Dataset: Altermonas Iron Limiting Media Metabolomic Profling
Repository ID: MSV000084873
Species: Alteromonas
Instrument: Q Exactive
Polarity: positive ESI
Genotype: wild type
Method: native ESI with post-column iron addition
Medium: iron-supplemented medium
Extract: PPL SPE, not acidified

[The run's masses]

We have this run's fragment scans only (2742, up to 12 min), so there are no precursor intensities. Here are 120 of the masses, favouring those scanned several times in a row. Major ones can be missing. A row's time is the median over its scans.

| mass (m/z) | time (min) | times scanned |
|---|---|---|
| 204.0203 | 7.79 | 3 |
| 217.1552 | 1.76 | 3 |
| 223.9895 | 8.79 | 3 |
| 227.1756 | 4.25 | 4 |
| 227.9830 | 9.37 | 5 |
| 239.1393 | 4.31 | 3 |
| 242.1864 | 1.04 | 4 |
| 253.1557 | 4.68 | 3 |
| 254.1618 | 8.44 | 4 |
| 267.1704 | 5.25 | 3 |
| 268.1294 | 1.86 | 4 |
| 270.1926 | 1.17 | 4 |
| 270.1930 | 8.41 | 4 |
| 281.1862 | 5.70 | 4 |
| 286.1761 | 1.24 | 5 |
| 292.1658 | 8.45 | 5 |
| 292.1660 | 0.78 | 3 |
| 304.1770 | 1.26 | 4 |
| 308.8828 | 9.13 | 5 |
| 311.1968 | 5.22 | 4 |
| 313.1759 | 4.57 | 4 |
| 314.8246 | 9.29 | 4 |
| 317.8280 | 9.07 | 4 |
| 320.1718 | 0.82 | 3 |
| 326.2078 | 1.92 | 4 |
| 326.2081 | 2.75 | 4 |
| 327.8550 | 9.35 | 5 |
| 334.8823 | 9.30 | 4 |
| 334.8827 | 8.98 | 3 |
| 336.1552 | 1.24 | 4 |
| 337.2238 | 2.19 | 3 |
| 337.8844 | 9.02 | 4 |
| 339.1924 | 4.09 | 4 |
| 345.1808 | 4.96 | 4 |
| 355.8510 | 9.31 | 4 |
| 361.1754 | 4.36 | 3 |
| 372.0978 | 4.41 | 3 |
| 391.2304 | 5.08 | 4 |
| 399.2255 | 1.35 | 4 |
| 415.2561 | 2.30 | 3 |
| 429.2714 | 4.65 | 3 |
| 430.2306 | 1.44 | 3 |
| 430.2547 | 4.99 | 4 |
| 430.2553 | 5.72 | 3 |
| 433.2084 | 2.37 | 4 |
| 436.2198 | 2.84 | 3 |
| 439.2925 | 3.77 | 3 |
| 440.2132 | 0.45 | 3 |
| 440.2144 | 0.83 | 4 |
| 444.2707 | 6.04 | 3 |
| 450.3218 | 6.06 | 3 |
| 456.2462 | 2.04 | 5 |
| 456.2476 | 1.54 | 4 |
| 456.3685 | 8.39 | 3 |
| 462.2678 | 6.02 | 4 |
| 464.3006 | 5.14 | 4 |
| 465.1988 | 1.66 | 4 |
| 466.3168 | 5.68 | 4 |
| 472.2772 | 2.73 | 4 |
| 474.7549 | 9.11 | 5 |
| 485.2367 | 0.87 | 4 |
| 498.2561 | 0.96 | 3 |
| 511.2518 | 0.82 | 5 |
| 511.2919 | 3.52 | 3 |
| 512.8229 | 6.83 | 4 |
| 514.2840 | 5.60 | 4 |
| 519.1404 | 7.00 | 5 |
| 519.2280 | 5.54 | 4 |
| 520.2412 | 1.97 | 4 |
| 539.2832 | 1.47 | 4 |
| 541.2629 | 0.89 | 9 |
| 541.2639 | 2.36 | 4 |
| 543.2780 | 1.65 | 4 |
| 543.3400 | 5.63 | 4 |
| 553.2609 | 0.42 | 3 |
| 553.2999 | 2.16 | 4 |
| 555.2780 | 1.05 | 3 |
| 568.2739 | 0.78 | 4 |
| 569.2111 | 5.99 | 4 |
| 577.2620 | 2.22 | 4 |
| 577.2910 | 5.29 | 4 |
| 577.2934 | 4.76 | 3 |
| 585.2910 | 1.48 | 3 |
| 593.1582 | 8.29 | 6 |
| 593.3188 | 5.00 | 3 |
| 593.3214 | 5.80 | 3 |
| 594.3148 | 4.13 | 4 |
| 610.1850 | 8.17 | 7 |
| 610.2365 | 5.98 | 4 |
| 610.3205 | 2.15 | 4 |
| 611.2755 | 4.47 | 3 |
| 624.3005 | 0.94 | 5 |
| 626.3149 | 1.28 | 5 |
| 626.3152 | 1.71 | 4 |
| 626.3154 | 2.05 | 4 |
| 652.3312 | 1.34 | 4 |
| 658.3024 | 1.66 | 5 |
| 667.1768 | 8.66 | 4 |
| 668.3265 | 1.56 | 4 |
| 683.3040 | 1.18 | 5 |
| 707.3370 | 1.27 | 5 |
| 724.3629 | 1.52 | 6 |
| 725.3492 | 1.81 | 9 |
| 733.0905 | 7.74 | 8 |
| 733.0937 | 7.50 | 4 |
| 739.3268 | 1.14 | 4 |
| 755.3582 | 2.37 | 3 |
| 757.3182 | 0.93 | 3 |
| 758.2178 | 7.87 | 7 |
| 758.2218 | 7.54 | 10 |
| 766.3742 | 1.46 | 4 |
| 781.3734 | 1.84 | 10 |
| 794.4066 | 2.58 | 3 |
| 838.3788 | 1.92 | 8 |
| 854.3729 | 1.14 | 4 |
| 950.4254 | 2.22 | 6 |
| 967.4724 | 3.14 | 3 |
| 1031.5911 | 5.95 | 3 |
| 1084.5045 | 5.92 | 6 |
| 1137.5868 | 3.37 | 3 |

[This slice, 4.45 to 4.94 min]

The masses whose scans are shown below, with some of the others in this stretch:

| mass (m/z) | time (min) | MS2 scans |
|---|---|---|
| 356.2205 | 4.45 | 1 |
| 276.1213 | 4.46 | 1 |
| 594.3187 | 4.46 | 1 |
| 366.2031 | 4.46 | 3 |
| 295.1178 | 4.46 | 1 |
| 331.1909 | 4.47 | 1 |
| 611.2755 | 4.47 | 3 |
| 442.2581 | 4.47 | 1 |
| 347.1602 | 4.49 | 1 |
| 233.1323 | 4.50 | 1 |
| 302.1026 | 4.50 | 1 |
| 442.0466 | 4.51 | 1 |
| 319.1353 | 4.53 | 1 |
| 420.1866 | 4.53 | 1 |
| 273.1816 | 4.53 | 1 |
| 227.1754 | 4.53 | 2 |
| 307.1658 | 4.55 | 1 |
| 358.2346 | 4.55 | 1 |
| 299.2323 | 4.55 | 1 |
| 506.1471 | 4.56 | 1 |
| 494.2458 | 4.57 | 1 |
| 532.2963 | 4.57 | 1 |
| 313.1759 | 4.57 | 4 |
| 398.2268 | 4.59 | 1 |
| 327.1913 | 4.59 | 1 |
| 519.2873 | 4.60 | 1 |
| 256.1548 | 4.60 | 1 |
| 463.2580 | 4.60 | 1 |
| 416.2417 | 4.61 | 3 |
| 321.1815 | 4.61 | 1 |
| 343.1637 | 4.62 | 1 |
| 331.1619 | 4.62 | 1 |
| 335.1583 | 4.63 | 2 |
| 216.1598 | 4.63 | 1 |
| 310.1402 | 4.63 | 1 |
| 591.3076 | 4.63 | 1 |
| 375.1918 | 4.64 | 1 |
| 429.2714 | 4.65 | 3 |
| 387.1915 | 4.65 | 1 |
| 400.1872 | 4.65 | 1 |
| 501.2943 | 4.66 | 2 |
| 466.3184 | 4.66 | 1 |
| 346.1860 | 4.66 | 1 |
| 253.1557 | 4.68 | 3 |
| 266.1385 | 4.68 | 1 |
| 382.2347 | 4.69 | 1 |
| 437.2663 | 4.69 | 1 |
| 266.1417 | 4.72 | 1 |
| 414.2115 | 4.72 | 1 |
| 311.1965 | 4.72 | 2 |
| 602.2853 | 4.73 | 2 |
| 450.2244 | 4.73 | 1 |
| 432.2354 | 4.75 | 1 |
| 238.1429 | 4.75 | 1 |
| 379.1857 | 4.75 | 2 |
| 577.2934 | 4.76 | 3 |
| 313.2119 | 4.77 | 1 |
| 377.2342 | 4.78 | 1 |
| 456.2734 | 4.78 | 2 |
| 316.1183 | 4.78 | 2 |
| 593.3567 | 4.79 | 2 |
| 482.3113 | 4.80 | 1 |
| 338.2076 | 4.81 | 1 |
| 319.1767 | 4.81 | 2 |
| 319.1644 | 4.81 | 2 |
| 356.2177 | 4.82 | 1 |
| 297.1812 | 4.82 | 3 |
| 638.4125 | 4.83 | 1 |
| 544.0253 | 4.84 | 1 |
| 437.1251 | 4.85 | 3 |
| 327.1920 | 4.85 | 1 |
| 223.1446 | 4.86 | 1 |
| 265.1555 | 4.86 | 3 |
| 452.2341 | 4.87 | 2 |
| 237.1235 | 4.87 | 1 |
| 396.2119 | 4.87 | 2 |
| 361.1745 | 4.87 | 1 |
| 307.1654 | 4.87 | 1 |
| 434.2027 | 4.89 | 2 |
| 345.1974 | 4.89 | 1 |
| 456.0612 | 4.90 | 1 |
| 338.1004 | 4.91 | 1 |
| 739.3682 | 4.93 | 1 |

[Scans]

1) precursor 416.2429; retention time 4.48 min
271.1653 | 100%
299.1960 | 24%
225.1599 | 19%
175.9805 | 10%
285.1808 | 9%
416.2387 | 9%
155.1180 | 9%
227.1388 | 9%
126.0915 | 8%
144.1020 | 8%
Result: Small ions: 155.1180 C8H15N2O+, 144.1020 C7H14NO2+, 126.0915 C7H12NO+.

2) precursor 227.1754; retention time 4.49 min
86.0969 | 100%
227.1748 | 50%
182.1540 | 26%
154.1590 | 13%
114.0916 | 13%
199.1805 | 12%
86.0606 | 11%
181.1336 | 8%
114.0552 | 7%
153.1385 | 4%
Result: Ion C12H23N2O2+, likely [M+H]+ of C12H22N2O2; structure open. Likely class: Carboxylic acids and derivatives.
Peak assignments: 86.0606 C4H8NO+; 86.0969 C5H12N+; 114.0552 C5H8NO2+; 114.0916 C6H12NO+; 154.1590 C10H20N+; 181.1336 C10H17N2O+; 182.1540 C11H20NO+; 199.1805 C11H23N2O+; 227.1748 precursor
Chance of each structure for C12H22N2O2 [M+H]+: 0.42 Cyclo(L-leucyl-leucyl), CC(C)CC1NC(=O)C(CC(C)C)NC1=O; 0.10 Cyclo-(Leu-Ile), CCC(C)C1N=C(O)C(CC(C)C)N=C1O; 0.06 cyclo(L-isoleucyl-isoleucyl), CCC(C)C1NC(=O)C(C(C)CC)NC1=O; 0.42 none of these

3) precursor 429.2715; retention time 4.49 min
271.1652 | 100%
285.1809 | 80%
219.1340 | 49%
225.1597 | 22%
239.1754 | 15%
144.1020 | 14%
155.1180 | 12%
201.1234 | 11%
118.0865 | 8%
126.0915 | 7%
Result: Best ion formula, uncertain: C20H37N4O6+. A better scan would help confirm this.
Peak assignments: 118.0865 C5H12NO2+; 126.0915 C7H12NO+; 144.1020 C7H14NO2+; 155.1180 C8H15N2O+; 201.1234 C9H17N2O3+; 219.1340 C9H19N2O4+; 225.1597 C12H21N2O2+; 239.1754 C13H23N2O2+; 271.1652 C13H23N2O4+; 285.1809 C14H25N2O4+

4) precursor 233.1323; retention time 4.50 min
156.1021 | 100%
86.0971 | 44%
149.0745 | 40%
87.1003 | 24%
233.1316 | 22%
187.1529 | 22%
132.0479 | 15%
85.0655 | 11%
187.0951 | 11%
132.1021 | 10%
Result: Ion C10H21N2O2S+, likely [M+H]+ of C10H20N2O2S; structure open. Likely class: Carboxylic acids and derivatives.
Peak assignments: 85.0655 C5H9O+; 86.0971 C5H12N+; 132.0479 C5H10NOS+; 132.1021 C6H14NO2+; 149.0745 C5H13N2OS+; 156.1021 C8H14NO2+; 233.1316 precursor
Chance of each structure for C10H20N2O2S [M+H]+: 0.13 CC(C)CC(=O)NCCC(=O)NCCS (in silico); 0.87 none of these

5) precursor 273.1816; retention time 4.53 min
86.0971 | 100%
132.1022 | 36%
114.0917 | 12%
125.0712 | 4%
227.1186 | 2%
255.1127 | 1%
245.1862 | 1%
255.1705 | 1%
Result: Ion C13H25N2O4+, likely [M+H]+ of C13H24N2O4; structure open. Likely class: Carboxylic acids and derivatives.
Peak assignments: 86.0971 C5H12N+; 114.0917 C6H12NO+; 132.1022 C6H14NO2+

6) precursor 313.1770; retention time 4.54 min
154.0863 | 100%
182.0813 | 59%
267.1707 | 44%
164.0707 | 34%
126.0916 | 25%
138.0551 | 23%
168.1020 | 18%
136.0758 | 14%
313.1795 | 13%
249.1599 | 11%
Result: Ion C15H25N2O5+, likely [M+H]+ of C15H24N2O5; structure open.
Peak assignments: 126.0916 C7H12NO+; 136.0758 C8H10NO+; 138.0551 C7H8NO2+; 154.0863 C8H12NO2+; 164.0707 C9H10NO2+; 168.1020 C9H14NO2+; 182.0813 C9H12NO3+; 249.1599 C14H21N2O2+; 267.1707 C14H23N2O3+; 313.1795 precursor

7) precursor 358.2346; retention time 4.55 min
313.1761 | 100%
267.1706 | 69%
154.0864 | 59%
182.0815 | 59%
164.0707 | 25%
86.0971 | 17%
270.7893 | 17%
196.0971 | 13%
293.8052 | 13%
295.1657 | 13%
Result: Best ion formula, uncertain: C17H32N3O5+. A better scan would help confirm this.
Peak assignments: 86.0971 C5H12N+; 154.0864 C8H12NO2+; 164.0707 C9H10NO2+; 182.0815 C9H12NO3+; 196.0971 C10H14NO3+; 267.1706 C14H23N2O3+; 295.1657 C15H23N2O4+; 313.1761 C15H25N2O5+

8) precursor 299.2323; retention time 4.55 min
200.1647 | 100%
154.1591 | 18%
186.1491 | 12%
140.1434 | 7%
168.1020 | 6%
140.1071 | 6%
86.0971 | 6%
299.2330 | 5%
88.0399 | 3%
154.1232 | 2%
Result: Ranked ion formulas (unconfirmed): C16H31N2O3+, score 0.53. If right, neutral C16H30N2O3, [M+H]+. Under C16H31N2O3+: fragment formulas: 200.1647 C11H22NO2+, 186.1491 C10H20NO2+, 168.1020 C9H14NO2+, 154.1591 C10H20N+, 140.1434 C9H18N+, 140.1071 C8H14NO+, 86.0971 C5H12N+.

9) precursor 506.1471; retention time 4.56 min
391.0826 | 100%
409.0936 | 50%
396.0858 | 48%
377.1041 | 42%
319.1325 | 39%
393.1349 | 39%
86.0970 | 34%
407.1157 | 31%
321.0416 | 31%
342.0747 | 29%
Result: Losses from the precursor: C5H7NO3 to 377.1041. Small ions: 86.0970 C5H12N+. Often a marker: 86.0970 (leucine or isoleucine immonium); isomers are possible.

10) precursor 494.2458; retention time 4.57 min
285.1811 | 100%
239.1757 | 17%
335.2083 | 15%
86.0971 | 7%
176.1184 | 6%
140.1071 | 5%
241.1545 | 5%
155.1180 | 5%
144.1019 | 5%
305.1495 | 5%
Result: Small ions: 155.1180 C8H15N2O+, 144.1019 C7H14NO2+, 140.1071 C8H14NO+, 86.0971 C5H12N+. Ranked ion formulas (unconfirmed): C19H36N5O10+, score 0.33.

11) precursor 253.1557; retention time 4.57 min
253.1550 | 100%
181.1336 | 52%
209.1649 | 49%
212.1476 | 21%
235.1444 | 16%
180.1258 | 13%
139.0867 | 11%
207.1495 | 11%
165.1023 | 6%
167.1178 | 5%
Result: Best ion formula, uncertain: C13H21N2O3+. A better scan would help confirm this.
Peak assignments: 139.0867 C7H11N2O+; 165.1023 C9H13N2O+; 167.1178 C9H15N2O+; 180.1258 C10H16N2O+•; 181.1336 C10H17N2O+; 207.1495 C12H19N2O+; 209.1649 C12H21N2O+; 235.1444 C13H19N2O2+; 253.1550 precursor

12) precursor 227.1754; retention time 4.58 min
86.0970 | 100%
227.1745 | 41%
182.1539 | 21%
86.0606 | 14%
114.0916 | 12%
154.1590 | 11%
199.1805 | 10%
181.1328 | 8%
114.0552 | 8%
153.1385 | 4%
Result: Ion C12H23N2O2+, likely [M+H]+ of C12H22N2O2; structure open. Likely class: Carboxylic acids and derivatives.
Peak assignments: 86.0606 C4H8NO+; 86.0970 C5H12N+; 114.0552 C5H8NO2+; 114.0916 C6H12NO+; 153.1385 C9H17N2+; 154.1590 C10H20N+; 181.1328 C10H17N2O+; 182.1539 C11H20NO+; 199.1805 C11H23N2O+; 227.1745 precursor
Chance of each structure for C12H22N2O2 [M+H]+: 0.42 Cyclo(L-leucyl-leucyl), CC(C)CC1NC(=O)C(CC(C)C)NC1=O; 0.10 Cyclo-(Leu-Ile), CCC(C)C1N=C(O)C(CC(C)C)N=C1O; 0.06 cyclo(L-isoleucyl-isoleucyl), CCC(C)C1NC(=O)C(C(C)CC)NC1=O; 0.42 none of these

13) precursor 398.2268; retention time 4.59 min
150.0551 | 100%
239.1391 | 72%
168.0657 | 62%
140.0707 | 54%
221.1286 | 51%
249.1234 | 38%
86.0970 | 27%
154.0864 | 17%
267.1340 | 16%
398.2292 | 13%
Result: Best ion formula, uncertain: C19H32N3O6+.
Peak assignments: 86.0970 C5H12N+; 140.0707 C7H10NO2+; 150.0551 C8H8NO2+; 154.0864 C8H12NO2+; 168.0657 C8H10NO3+; 221.1286 C12H17N2O2+; 239.1391 C12H19N2O3+; 249.1234 C13H17N2O3+; 267.1340 C13H19N2O4+; 398.2292 precursor

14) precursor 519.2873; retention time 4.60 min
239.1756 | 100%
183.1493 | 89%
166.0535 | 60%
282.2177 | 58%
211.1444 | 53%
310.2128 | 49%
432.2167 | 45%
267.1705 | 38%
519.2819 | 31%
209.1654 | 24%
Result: Not annotated.

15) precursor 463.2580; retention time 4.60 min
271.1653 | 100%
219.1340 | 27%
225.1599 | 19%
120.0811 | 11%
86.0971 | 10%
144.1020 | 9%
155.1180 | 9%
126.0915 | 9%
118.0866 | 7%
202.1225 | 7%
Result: Small ions: 155.1180 C8H15N2O+, 144.1020 C7H14NO2+, 126.0915 C7H12NO+, 120.0811 C8H10N+, 118.0866 C5H12NO2+, 86.0971 C5H12N+.

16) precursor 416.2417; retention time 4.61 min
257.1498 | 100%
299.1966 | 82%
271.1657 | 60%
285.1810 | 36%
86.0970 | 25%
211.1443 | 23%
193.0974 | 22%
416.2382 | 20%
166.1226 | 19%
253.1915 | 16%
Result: Small ions: 166.1226 C10H16NO+, 86.0970 C5H12N+. Often a marker: 86.0970 (leucine or isoleucine immonium); isomers are possible.

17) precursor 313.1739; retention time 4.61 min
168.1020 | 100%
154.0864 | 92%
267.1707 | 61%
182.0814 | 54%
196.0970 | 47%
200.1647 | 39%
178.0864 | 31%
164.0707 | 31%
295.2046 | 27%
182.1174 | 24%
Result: Best ion formula, uncertain: C13H26N2NaO5+. Another ion of the same compound would help confirm this.
Peak assignments: 154.0864 C8H12NO2+; 164.0707 C9H10NO2+; 168.1020 C9H14NO2+; 178.0864 C10H12NO2+; 182.1174 C10H16NO2+; 196.0970 C10H14NO3+; 200.1647 C11H22NO2+

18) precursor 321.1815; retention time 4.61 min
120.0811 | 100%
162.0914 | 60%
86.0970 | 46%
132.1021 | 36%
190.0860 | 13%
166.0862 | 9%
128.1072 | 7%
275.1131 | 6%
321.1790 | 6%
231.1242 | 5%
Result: Ion C17H25N2O4+, likely [M+H]+ of C17H24N2O4; structure open. Likely class: Carboxylic acids and derivatives.
Peak assignments: 86.0970 C5H12N+; 120.0811 C8H10N+; 128.1072 C7H14NO+; 132.1021 C6H14NO2+; 162.0914 C10H12NO+; 166.0862 C9H12NO2+; 190.0860 C11H12NO2+; 321.1790 precursor
Chance of each structure for C17H24N2O4 [M+H]+: 0.45 CC(=O)NC(Cc1ccccc1)C(=O)NC(CC(C)C)C(=O)O; 0.09 CC(=O)NC(CC(C)C)C(=O)NC(Cc1ccccc1)C(=O)O; 0.46 none of these

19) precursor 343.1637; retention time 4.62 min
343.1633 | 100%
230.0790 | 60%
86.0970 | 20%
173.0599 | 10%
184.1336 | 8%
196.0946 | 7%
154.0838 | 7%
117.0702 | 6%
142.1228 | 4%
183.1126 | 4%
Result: Comes out with scan 18, and the two masses fit one molecule, C17H24N2O4, as [M+H]+ there and [M+Na]+ here. That would make the ion C17H24N2NaO4+.
Peak assignments: 86.0970 C5H12N+; 117.0702 C9H9+; 142.1228 C8H16NO+; 154.0838 C6H13NNaO2+; 173.0599 C11H9O2+; 183.1126 C9H15N2O2+; 184.1336 C10H18NO2+; 196.0946 C8H15NNaO3+; 230.0790 C11H13NNaO3+; 343.1633 precursor

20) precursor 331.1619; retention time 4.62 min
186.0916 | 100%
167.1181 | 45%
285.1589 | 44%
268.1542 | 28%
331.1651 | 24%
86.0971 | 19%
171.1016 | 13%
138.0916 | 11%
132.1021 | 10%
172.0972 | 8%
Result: Small ions: 172.0972 C8H14NO3+, 171.1016 C9H15O3+, 167.1181 C9H15N2O+, 138.0916 C8H12NO+, 132.1021 C6H14NO2+, 86.0971 C5H12N+.

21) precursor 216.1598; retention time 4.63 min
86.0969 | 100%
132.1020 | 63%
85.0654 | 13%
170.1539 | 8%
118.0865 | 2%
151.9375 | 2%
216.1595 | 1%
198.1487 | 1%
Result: Ion C11H22NO3+, likely [M+H]+ of C11H21NO3; structure open. Likely class: Carboxylic acids and derivatives.
Peak assignments: 85.0654 C5H9O+; 86.0969 C5H12N+; 132.1020 C6H14NO2+; 170.1539 C10H20NO+; 216.1595 precursor
Chance of each structure for C11H21NO3 [M+H]+: 0.05 4-methyl-2-(3-methylbutanoylamino)pentanoic acid, CC(C)CC(=O)NC(CC(C)C)C(=O)O (in silico); 0.05 4-methyl-2-(2-methylbutanoylamino)pentanoic acid, CCC(C)C(=O)NC(CC(C)C)C(=O)O; 0.90 none of these

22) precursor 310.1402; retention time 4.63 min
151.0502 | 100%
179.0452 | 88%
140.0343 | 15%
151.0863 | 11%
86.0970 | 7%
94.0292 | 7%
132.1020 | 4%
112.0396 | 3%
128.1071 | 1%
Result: Ion C14H20N3O5+, likely [M+H]+ of C14H19N3O5; structure open. Likely class: Carboxylic acids and derivatives.
Peak assignments: 86.0970 C5H12N+; 94.0292 C5H4NO+; 140.0343 C6H6NO3+; 151.0502 C7H7N2O2+; 151.0863 C8H11N2O+; 179.0452 C8H7N2O3+
Chance of each structure for C14H19N3O5 [M+H]+: 0.17 CC(C)CC(NC(=O)CNC(=O)c1ncccc1O)C(=O)O (in silico); 0.03 CC(C)CC(NC(=O)CNC(=O)c1cccc(=O)[nH]1)C(=O)O (in silico); 0.80 none of these

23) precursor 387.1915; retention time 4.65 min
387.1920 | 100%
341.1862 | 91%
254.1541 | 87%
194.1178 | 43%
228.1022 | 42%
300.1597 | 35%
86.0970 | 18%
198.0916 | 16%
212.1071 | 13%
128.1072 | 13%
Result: Ion C21H27N2O5+, likely [M+H]+ of C21H26N2O5; structure open. Likely class: Carboxylic acids and derivatives.
Peak assignments: 86.0970 C5H12N+; 128.1072 C7H14NO+; 194.1178 C11H16NO2+; 198.0916 C13H12NO+; 212.1071 C14H14NO+; 228.1022 C14H14NO2+; 254.1541 C17H20NO+; 300.1597 C18H22NO3+; 341.1862 C20H25N2O3+; 387.1920 precursor

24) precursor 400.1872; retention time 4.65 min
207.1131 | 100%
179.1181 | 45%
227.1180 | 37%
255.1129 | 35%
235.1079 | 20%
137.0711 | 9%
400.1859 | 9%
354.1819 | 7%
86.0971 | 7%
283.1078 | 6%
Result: Best ion formula, uncertain: C21H26N3O5+.
Peak assignments: 86.0971 C5H12N+; 137.0711 C7H9N2O+; 179.1181 C10H15N2O+; 207.1131 C11H15N2O2+; 227.1180 C14H15N2O+; 235.1079 C12H15N2O3+; 255.1129 C15H15N2O2+; 283.1078 C16H15N2O3+; 354.1819 C20H24N3O3+; 400.1859 precursor

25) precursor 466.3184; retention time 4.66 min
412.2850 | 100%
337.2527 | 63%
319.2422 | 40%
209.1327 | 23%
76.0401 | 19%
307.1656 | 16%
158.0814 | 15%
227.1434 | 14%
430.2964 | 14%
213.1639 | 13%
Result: glycocholic acid, C26H43NO6, [M+H]+, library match (level 2). SMILES CC(CCC(=O)NCC(=O)O)C1CCC2C3C(O)CC4CC(O)CCC4(C)C3CC(O)C12C. Compound class: Lipids and lipid-like molecules / Steroids and steroid derivatives.
Peak assignments: 76.0401 C2H6NO2+; 158.0814 C7H12NO3+ (*C(C)CCC(=O)NCC(=O)O); 209.1327 C16H17+; 213.1639 C16H21+; 227.1434 C16H19O+; 319.2422 C24H31+; 337.2527 C24H33O+; 412.2850 C26H38NO3+; 430.2964 C26H40NO4+

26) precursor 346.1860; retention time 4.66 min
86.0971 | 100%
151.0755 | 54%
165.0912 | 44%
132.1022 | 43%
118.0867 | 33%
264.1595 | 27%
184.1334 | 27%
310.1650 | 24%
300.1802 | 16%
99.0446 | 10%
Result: Ion C16H28NO7+, likely [M+H]+ of C16H27NO7; structure open. Likely class: Carboxylic acids and derivatives.
Peak assignments: 86.0971 C5H12N+; 99.0446 C5H7O2+; 118.0867 C5H12NO2+; 132.1022 C6H14NO2+; 151.0755 C9H11O2+; 165.0912 C10H13O2+; 184.1334 C10H18NO2+; 264.1595 C15H22NO3+; 300.1802 C15H26NO5+; 310.1650 C16H24NO5+

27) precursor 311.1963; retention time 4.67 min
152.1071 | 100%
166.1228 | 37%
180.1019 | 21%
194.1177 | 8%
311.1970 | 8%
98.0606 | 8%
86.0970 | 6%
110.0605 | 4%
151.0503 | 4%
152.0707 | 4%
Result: Ion C16H27N2O4+, likely [M+H]+ of C16H26N2O4; structure open. Likely class: Carboxylic acids and derivatives.
Peak assignments: 86.0970 C5H12N+; 98.0606 C5H8NO+; 110.0605 C6H8NO+; 151.0503 C7H7N2O2+; 152.0707 C8H10NO2+; 152.1071 C9H14NO+; 166.1228 C10H16NO+; 180.1019 C10H14NO2+; 194.1177 C11H16NO2+; 311.1970 precursor

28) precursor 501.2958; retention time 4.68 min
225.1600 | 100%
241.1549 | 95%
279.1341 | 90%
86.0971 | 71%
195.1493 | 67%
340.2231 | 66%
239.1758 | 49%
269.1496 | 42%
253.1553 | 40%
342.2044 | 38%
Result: Small ions: 86.0971 C5H12N+. Often a marker: 86.0971 (leucine or isoleucine immonium); isomers are possible.

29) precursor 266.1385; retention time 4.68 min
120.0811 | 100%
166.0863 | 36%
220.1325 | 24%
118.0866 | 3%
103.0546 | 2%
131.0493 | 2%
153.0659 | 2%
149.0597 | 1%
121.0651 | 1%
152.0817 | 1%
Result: Ion formula C14H20NO4+; adduct and structure open. Likely class: Carboxylic acids and derivatives.
Peak assignments: 120.0811 C8H10N+; 166.0863 C9H12NO2+; 220.1325 C13H18NO2+

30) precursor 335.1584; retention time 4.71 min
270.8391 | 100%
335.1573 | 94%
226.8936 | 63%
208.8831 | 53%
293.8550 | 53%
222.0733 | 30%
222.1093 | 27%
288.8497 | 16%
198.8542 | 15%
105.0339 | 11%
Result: Elutes with scan 6, and together they fit one molecule, C15H24N2O5, as [M+H]+ there and [M+Na]+ here. So this ion is probably C15H24N2NaO5+.

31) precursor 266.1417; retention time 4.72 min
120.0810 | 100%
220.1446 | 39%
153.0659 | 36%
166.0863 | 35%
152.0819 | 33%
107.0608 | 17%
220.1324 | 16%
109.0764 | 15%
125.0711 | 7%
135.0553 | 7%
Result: Small ions: 120.0810 C8H10N+, 109.0764 C6H9N2+, 107.0608 C6H7N2+. Often a marker: 120.0810 (phenylalanine immonium); isomers are possible.

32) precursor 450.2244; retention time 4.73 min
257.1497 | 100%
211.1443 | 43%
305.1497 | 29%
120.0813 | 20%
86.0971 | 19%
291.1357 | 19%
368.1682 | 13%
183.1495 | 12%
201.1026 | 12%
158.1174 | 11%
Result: Best ion formula, uncertain: C22H32N3O7+. Likely class: Carboxylic acids and derivatives.
Peak assignments: 86.0971 C5H12N+; 120.0813 C8H10N+; 158.1174 C8H16NO2+; 183.1495 C10H19N2O+; 201.1026 C12H13N2O+; 211.1443 C11H19N2O2+; 257.1497 C12H21N2O4+; 305.1497 C16H21N2O4+

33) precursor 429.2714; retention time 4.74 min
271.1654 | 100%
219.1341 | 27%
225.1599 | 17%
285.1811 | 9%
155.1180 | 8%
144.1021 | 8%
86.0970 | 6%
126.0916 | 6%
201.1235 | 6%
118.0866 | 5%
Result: Ion C20H37N4O6+, likely [M+H]+ of C20H36N4O6; structure open. A better scan would help confirm this.
Peak assignments: 86.0970 C5H12N+; 118.0866 C5H12NO2+; 126.0916 C7H12NO+; 144.1021 C7H14NO2+; 155.1180 C8H15N2O+; 201.1235 C9H17N2O3+; 219.1341 C9H19N2O4+; 225.1599 C12H21N2O2+; 271.1654 C13H23N2O4+; 285.1811 C14H25N2O4+

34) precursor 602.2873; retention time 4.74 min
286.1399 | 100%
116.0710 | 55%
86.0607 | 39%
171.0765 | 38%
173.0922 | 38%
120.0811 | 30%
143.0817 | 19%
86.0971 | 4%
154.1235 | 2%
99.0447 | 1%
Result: Small ions: 173.0922 C7H13N2O3+, 171.0765 C7H11N2O3+, 143.0817 C6H11N2O2+, 120.0811 C8H10N+, 116.0710 C5H10NO2+, 86.0607 C4H8NO+. Often a marker: 120.0811 (phenylalanine immonium); isomers are possible.

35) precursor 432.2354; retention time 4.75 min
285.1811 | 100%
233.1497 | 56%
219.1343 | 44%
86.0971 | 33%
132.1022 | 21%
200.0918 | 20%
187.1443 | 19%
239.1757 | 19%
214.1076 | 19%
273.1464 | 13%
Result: Ranked ion formulas (unconfirmed): C19H34N3O8+, score 0.50. If right, neutral C19H33N3O8, [M+H]+. Under C19H34N3O8+: fragments: 285.1811 C14H25N2O4+, 239.1757 C13H23N2O2+, 233.1497 C10H21N2O4+, 219.1343 C9H19N2O4+, 214.1076 C10H16NO4+, 200.0918 C9H14NO4+, 187.1443 C9H19N2O2+, 132.1022 C6H14NO2+, 86.0971 C5H12N+.

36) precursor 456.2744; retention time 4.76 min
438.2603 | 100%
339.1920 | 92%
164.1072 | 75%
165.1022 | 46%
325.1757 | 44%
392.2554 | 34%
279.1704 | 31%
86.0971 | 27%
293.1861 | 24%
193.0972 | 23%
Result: Small ions: 165.1022 C9H13N2O+, 164.1072 C10H14NO+, 86.0971 C5H12N+. Often a marker: 86.0971 (leucine or isoleucine immonium); isomers are possible.

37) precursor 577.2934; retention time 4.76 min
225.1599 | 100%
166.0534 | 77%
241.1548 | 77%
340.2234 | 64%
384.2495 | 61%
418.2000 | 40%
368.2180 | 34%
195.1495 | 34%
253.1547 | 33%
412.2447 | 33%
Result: No annotation.

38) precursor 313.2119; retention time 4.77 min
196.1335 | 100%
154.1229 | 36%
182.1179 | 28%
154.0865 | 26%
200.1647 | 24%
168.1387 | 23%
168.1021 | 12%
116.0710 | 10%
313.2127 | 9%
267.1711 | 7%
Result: Ion C16H29N2O4+, likely [M+H]+ of C16H28N2O4; structure open.
Peak assignments: 116.0710 C5H10NO2+; 154.0865 C8H12NO2+; 154.1229 C9H16NO+; 168.1021 C9H14NO2+; 168.1387 C10H18NO+; 182.1179 C10H16NO2+; 196.1335 C11H18NO2+; 200.1647 C11H22NO2+; 267.1711 C14H23N2O3+; 313.2127 precursor

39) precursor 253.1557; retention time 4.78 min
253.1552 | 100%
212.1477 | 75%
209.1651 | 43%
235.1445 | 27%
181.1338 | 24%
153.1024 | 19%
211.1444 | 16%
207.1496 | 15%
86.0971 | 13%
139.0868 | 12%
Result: Losses from the precursor: H2O to 235.1445, C2H2O to 211.1444, CO2 to 209.1651, CH2O2 to 207.1496. Small ions: 153.1024 C8H13N2O+, 139.0868 C7H11N2O+, 86.0971 C5H12N+. Often a marker: 86.0971 (leucine or isoleucine immonium); isomers are possible.

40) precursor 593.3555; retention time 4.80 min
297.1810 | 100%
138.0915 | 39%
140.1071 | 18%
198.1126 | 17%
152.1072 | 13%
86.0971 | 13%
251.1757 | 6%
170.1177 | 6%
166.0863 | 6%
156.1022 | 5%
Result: The ion at 297.1810 would be the monomer if this is a proton-bound dimer. Ranked ion formulas (unconfirmed): C30H49N4O8+, score 0.51. If right, neutral C30H48N4O8, [M+H]+. Under C30H49N4O8+: peaks explained: 297.1810 C15H25N2O4+, 251.1757 C14H23N2O2+, 198.1126 C10H16NO3+, 170.1177 C9H16NO2+, 166.0863 C9H12NO2+, 156.1022 C8H14NO2+, 152.1072 C9H14NO+, 140.1071 C8H14NO+, 138.0915 C8H12NO+, 86.0971 C5H12N+.

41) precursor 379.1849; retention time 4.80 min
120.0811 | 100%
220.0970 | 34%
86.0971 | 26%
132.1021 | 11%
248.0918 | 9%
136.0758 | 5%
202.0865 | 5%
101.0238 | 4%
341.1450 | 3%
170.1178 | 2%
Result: Ion C19H27N2O6+, likely [M+H]+ of C19H26N2O6; structure open. Likely class: Carboxylic acids and derivatives.
Peak assignments: 86.0971 C5H12N+; 101.0238 C4H5O3+; 120.0811 C8H10N+; 132.1021 C6H14NO2+; 136.0758 C8H10NO+; 202.0865 C12H12NO2+; 220.0970 C12H14NO3+; 248.0918 C13H14NO4+

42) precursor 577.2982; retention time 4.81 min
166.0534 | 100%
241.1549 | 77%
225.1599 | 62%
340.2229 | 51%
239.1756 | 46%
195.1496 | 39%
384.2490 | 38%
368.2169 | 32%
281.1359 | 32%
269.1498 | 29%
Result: Unknown.

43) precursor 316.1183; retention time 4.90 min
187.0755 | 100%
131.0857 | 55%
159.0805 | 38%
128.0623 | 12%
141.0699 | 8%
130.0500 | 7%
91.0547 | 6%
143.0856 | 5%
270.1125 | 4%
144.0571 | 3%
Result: Ion formula C17H18NO5+; adduct and structure open. Likely class: Carboxylic acids and derivatives.
Peak assignments: 91.0547 C7H7+; 128.0623 C10H8+•; 130.0500 C5H8NO3+; 131.0857 C10H11+; 141.0699 C11H9+; 143.0856 C11H11+; 159.0805 C11H11O+; 187.0755 C12H11O2+

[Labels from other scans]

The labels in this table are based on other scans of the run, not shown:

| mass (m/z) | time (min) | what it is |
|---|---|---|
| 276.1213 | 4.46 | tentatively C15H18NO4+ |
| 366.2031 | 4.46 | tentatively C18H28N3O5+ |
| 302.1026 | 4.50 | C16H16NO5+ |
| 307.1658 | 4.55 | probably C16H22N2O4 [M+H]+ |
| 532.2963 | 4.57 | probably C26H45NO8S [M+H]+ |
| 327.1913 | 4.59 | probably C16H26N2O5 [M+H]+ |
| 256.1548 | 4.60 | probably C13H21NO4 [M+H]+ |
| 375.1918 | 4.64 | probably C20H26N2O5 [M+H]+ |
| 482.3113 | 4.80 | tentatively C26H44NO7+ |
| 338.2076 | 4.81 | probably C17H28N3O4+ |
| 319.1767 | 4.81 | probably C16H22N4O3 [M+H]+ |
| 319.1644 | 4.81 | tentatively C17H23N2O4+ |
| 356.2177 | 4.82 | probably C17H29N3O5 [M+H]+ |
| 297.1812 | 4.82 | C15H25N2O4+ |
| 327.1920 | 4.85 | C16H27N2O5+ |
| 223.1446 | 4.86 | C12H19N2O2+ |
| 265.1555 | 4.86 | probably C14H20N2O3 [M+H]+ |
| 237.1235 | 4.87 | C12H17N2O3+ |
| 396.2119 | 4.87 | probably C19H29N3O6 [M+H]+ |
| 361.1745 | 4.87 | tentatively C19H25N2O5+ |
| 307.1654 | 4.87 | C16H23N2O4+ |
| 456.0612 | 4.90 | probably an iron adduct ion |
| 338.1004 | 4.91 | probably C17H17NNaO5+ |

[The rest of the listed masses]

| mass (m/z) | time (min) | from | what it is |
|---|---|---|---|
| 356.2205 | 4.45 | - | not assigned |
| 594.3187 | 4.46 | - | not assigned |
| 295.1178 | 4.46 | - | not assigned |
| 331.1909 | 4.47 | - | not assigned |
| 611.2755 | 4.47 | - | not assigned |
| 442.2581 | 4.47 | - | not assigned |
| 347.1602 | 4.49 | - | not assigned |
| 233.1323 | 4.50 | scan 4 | probably C10H20N2O2S [M+H]+ |
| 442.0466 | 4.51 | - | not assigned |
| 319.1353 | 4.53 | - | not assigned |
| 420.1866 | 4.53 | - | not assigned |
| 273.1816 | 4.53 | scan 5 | probably C13H24N2O4 [M+H]+ |
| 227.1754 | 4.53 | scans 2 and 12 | probably C12H22N2O2 [M+H]+ |
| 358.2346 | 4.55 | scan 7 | tentatively C17H32N3O5+ |
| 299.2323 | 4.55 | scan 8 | not assigned |
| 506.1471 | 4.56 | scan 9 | not assigned |
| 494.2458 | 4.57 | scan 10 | not assigned |
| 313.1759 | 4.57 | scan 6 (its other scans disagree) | probably C15H24N2O5 [M+H]+ |
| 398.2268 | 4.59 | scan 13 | tentatively C19H32N3O6+ |
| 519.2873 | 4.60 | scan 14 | not assigned |
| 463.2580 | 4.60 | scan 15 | not assigned |
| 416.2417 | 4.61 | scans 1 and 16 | not assigned |
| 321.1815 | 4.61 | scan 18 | probably C17H24N2O4 [M+H]+ |
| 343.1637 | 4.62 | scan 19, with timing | probably [M+Na]+ of the molecule that gives 321.1815 (C17H24N2O4) |
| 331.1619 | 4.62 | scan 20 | not assigned |
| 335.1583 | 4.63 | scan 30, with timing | probably [M+Na]+ of the molecule that gives 313.1759 (C15H24N2O5) |
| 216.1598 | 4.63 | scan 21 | probably C11H21NO3 [M+H]+ |
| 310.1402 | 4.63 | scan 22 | probably C14H19N3O5 [M+H]+ |
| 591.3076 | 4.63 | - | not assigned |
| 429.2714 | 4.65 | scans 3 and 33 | probably C20H36N4O6 [M+H]+ |
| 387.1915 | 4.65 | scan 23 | probably C21H26N2O5 [M+H]+ |
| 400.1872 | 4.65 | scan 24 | tentatively C21H26N3O5+ |
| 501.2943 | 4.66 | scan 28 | not assigned |
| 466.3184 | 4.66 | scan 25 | putatively glycocholic acid, C26H43NO6 [M+H]+ |
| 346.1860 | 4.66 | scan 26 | probably C16H27NO7 [M+H]+ |
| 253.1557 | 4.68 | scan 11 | tentatively C13H21N2O3+ |
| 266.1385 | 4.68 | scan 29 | C14H20NO4+ |
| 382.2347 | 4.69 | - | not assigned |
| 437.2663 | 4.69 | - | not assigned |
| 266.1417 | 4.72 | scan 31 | not assigned |
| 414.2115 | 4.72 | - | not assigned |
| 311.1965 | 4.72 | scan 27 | probably C16H26N2O4 [M+H]+ |
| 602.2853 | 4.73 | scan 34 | not assigned |
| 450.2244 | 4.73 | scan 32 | tentatively C22H32N3O7+ |
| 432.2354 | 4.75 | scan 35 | not assigned |
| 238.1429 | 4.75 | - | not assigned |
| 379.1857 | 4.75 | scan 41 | probably C19H26N2O6 [M+H]+ |
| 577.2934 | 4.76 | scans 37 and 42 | not assigned |
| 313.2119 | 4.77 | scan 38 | probably C16H28N2O4 [M+H]+ |
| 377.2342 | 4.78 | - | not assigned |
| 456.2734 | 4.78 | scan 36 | not assigned |
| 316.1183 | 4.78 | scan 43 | C17H18NO5+ |
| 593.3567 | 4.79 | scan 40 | not assigned |
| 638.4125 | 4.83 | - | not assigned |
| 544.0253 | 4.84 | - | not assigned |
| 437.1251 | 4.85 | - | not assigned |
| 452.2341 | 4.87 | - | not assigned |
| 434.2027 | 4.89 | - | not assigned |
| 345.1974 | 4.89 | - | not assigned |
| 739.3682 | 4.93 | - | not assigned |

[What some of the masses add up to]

- At 4.57 min, 2 masses probably come from one molecule, C15H24N2O5: 313.1759 [M+H]+ and 335.1583 [M+Na]+.
- At 4.61 min, 2 masses probably come from one molecule, C17H24N2O4: 321.1815 [M+H]+ and 343.1637 [M+Na]+.